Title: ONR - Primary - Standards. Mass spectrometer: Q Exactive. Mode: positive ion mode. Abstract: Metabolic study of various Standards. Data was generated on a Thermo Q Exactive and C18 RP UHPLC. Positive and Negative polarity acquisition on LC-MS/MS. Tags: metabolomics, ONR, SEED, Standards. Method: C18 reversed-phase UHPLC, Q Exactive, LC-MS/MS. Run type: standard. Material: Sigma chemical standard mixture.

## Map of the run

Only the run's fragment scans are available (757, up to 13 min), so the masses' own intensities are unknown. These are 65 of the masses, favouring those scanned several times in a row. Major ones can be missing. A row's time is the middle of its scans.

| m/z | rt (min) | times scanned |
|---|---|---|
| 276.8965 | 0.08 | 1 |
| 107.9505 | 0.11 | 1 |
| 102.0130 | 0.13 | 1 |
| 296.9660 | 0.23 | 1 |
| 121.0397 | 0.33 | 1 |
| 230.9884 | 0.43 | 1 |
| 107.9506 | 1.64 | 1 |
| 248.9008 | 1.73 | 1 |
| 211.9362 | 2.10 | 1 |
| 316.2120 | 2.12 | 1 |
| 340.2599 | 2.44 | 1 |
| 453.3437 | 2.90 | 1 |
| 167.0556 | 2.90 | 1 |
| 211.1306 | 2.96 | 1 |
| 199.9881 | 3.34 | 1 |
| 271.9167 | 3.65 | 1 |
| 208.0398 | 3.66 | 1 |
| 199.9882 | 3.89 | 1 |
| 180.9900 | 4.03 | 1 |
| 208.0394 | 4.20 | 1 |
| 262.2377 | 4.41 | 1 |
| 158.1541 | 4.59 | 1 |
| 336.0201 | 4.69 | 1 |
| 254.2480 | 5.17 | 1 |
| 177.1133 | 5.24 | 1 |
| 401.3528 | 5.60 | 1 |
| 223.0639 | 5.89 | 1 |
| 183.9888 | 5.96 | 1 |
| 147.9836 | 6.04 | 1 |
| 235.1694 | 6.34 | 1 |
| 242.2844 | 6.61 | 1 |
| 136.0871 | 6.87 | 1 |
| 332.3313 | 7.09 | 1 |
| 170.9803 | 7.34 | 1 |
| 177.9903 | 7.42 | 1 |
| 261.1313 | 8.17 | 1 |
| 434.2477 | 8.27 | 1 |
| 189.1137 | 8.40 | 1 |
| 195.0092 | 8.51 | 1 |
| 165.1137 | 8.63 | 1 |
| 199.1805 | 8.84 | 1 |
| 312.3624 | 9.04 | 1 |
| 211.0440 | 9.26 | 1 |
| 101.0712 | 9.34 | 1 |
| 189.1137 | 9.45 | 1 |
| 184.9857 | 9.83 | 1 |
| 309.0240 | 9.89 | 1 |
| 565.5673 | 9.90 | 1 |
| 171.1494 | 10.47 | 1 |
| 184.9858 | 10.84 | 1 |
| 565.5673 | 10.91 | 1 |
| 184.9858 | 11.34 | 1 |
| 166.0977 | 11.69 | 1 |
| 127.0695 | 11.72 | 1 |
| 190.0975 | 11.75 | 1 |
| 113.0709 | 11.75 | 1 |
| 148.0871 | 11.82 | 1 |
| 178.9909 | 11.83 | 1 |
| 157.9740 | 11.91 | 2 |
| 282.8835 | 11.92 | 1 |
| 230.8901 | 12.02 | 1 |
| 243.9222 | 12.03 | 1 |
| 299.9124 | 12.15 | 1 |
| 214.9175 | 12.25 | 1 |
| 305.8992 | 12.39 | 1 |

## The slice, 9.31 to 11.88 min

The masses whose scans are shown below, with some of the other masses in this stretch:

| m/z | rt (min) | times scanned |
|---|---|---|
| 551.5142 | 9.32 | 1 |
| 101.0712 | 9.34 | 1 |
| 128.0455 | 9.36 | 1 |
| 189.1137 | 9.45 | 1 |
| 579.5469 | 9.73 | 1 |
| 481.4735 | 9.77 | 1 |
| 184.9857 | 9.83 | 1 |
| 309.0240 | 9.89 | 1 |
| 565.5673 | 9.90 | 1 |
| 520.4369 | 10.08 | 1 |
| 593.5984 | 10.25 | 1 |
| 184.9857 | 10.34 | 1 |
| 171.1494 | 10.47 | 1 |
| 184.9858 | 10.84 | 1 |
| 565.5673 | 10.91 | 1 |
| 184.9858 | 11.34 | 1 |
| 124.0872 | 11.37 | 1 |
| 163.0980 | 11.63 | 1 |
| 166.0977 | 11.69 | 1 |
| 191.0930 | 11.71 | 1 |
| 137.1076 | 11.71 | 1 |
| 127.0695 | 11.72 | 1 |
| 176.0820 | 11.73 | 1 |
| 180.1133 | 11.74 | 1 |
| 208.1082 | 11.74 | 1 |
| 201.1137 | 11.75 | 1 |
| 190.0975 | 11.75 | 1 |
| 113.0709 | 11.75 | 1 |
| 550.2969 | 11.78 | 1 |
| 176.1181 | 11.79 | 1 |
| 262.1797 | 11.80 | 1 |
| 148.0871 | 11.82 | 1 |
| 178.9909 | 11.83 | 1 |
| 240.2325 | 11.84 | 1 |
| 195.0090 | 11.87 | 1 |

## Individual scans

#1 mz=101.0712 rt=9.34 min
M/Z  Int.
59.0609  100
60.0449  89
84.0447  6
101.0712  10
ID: Composition C4H9N2O+; not identified further.
Peak assignments:
59.0609: C2H7N2+ loss of C2H2O
60.0449: C2H6NO+ loss of C2H3N
84.0447: C4H6NO+ loss of NH3
101.0712: C4H9N2O+ precursor

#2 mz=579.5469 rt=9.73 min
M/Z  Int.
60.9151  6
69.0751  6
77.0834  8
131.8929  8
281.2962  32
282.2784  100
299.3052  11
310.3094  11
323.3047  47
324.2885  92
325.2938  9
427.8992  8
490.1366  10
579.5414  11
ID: C36H71N2O3+; most likely C36H70N2O3 as [M+H]+. No structure assigned. Class: Fatty Acyls.
Peak assignments:
281.2962: C18H37N2+
282.2784: C18H36NO+
299.3052: C18H39N2O+
310.3094: C20H40NO+
323.3047: C20H39N2O+
579.5414: C36H71N2O3+ precursor
Ranked candidates for C36H70N2O3 [M+H]+:
CCCCCCCCCCCCCCCC(=O)NCCN(C(C)=O)C(=O)CCCCCCCCCCCCCCC (in silico): 22%
other: 78%

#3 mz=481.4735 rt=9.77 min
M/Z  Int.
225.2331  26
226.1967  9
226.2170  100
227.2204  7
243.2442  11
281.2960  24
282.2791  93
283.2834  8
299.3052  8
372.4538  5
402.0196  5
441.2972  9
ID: C30H61N2O2+; most likely C30H60N2O2 as [M+H]+. No structure assigned.
Peak assignments:
225.2331: C14H29N2+
226.2170: C14H28NO+
243.2442: C14H31N2O+
281.2960: C18H37N2+
282.2791: C18H36NO+
299.3052: C18H39N2O+
Ranked candidates for C30H60N2O2 [M+H]+:
CCCCCCCCCCCCCCCC(=O)NCCNC(=O)CCCCCCCCCCC (in silico): 18%
other: 82%

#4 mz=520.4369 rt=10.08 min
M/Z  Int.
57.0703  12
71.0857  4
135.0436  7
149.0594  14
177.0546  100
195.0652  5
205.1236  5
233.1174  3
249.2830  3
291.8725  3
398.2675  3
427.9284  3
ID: C32H58NO4+; most likely C32H54O4 as [M+NH4]+. No structure assigned.
Peak assignments:
57.0703: C4H9+
135.0436: C8H7O2+
149.0594: C9H9O2+
177.0546: C10H9O3+
195.0652: C10H11O4+

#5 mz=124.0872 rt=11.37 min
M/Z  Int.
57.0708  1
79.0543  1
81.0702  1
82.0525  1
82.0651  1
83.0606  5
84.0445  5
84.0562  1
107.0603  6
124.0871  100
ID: Composition C6H10N3+; not identified further. Class: Diazines.
Peak assignments:
57.0708: C4H9+ loss of C2HN3
82.0651: C5H8N+ loss of CH2N2
83.0606: C4H7N2+ loss of C2H3N
84.0562: C3H6N3+ loss of C3H4
107.0603: C6H7N2+ loss of NH3
124.0871: C6H10N3+ precursor

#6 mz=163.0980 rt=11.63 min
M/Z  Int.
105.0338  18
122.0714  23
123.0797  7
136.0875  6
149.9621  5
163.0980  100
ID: Composition C8H11N4+; not identified further.
Peak assignments:
122.0714: C6H8N3+ loss of C2H3N
123.0797: C6H9N3+•
136.0875: C7H10N3+ loss of HCN
163.0980: C8H11N4+ precursor

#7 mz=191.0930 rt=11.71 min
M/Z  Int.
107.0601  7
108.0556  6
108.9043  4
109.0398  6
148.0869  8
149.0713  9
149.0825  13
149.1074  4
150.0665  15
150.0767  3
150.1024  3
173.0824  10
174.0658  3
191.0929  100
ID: Composition C9H11N4O+; not identified further.
Peak assignments:
107.0601: C6H7N2+ loss of C3H4N2O
108.0556: C5H6N3+ loss of C4H5NO
109.0398: C5H5N2O+ loss of C4H6N2
148.0869: C8H10N3+ loss of HNCO
149.0713: C8H9N2O+ loss of CH2N2
149.0825: C7H9N4+ loss of C2H2O
150.0665: C7H8N3O+ loss of C2H3N
173.0824: C9H9N4+ loss of H2O
174.0658: C9H8N3O+ loss of NH3
191.0929: C9H11N4O+ precursor

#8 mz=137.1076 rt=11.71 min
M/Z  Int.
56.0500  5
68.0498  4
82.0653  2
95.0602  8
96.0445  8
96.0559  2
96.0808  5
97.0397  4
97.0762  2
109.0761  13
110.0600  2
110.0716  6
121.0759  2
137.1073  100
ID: Composition C8H13N2+; not identified further.
Peak assignments:
56.0500: C3H6N+ loss of C5H7N
68.0498: C4H6N+ loss of C4H7N
82.0653: C5H8N+ loss of C3H5N
95.0602: C5H7N2+ loss of C3H6
96.0808: C6H10N+ loss of C2H3N
97.0762: C5H9N2+ loss of C3H4
109.0761: C6H9N2+ loss of C2H4
121.0759: C7H9N2+ loss of CH4
137.1073: C8H13N2+ precursor

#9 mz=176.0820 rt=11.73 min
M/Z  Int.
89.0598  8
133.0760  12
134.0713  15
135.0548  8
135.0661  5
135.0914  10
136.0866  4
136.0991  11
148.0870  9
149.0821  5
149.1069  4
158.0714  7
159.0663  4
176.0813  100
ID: Composition C9H10N3O+; not identified further.
Peak assignments:
133.0760: C8H9N2+ loss of HNCO
134.0713: C7H8N3+ loss of C2H2O
135.0548: C7H7N2O+ loss of C2H3N
148.0870: C8H10N3+ loss of CO
158.0714: C9H8N3+ loss of H2O
176.0813: C9H10N3O+ precursor

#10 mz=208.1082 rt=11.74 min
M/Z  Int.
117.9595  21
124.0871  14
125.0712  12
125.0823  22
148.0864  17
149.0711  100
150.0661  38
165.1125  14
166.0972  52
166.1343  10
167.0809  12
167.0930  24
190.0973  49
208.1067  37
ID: C10H14N3O2+; most likely C10H13N3O2 as [M+H]+. No structure assigned.
Peak assignments:
124.0871: C6H10N3+ loss of C4H4O2
125.0712: C6H9N2O+ loss of C4H5NO
148.0864: C8H10N3+ loss of C2H4O2
149.0711: C8H9N2O+ loss of C2H5NO
150.0661: C7H8N3O+ loss of C3H6O
166.0972: C8H12N3O+ loss of C2H2O
167.0809: C8H11N2O2+ loss of C2H3N
190.0973: C10H12N3O+ loss of H2O
208.1067: C10H14N3O2+ precursor

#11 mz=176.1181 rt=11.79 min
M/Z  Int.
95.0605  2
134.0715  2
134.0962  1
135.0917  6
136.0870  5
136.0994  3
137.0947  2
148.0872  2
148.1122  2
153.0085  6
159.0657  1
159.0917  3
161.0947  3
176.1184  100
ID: Composition C10H14N3+; not identified further.
Peak assignments:
95.0605: C5H7N2+ loss of C5H7N
134.0715: C7H8N3+ loss of C3H6
134.0962: C9H12N+ loss of CH2N2
135.0917: C8H11N2+ loss of C2H3N
136.0870: C7H10N3+ loss of C3H4
136.0994: C8H12N2+•
137.0947: C7H11N3+•
148.0872: C8H10N3+ loss of C2H4
159.0917: C10H11N2+ loss of NH3
161.0947: C9H11N3+•
176.1184: C10H14N3+ precursor

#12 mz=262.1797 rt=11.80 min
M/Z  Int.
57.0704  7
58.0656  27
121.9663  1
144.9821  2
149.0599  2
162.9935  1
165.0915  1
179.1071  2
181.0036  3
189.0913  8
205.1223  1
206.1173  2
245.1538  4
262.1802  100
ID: Composition C16H24NO2+; not identified further.
Peak assignments:
57.0704: C4H9+
58.0656: C3H8N+
149.0599: C9H9O2+
165.0915: C10H13O2+ loss of C6H11N
179.1071: C11H15O2+ loss of C5H9N
189.0913: C12H13O2+ loss of C4H11N
205.1223: C13H17O2+ loss of C3H7N
206.1173: C12H16NO2+ loss of C4H8
245.1538: C16H21O2+ loss of NH3
262.1802: C16H24NO2+ precursor

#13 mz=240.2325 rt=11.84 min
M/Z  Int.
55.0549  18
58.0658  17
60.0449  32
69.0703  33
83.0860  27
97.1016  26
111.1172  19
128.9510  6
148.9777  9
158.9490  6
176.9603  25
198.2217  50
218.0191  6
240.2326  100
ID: Composition C15H30NO+; not identified further.
Peak assignments:
55.0549: C4H7+
58.0658: C3H8N+
60.0449: C2H6NO+
69.0703: C5H9+
83.0860: C6H11+
97.1016: C7H13+
111.1172: C8H15+
198.2217: C13H28N+ loss of C2H2O
240.2326: C15H30NO+ precursor

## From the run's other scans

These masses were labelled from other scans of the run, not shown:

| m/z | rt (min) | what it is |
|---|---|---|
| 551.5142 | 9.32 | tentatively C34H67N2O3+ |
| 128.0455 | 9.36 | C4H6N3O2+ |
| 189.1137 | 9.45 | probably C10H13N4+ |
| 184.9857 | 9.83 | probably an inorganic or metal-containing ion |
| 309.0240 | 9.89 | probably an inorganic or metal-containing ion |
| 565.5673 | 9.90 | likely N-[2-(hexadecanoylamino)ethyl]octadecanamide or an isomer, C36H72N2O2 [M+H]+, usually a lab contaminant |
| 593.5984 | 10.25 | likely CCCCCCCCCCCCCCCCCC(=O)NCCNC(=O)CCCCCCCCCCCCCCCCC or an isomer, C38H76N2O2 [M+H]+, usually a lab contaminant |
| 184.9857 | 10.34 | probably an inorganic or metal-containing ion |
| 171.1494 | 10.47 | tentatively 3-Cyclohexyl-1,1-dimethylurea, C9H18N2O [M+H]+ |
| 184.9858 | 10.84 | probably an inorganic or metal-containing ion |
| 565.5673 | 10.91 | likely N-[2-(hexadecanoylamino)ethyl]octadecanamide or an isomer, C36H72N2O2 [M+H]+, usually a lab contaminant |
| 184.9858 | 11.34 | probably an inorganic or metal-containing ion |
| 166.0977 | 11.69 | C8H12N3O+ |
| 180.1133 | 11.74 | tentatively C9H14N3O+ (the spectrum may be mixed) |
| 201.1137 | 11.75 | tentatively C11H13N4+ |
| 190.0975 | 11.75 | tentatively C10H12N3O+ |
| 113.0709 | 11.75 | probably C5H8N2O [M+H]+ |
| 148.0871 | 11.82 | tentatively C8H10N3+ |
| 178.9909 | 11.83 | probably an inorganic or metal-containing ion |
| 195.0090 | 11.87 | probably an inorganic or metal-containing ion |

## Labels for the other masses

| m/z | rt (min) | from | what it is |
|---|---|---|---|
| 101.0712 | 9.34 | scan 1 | C4H9N2O+ |
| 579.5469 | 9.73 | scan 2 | probably C36H70N2O3 [M+H]+ |
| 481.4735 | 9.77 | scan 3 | probably C30H60N2O2 [M+H]+ |
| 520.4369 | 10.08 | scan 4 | probably C32H54O4 [M+NH4]+ |
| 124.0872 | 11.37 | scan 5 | C6H10N3+ |
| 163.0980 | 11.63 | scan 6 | C8H11N4+ |
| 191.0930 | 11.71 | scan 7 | C9H11N4O+ |
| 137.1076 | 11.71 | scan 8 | C8H13N2+ |
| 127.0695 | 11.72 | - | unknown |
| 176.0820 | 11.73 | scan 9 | C9H10N3O+ |
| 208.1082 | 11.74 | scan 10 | probably C10H13N3O2 [M+H]+ |
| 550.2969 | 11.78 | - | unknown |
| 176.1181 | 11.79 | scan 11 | C10H14N3+ |
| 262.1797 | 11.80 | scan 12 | C16H24NO2+ |
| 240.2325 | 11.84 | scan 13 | C15H30NO+ |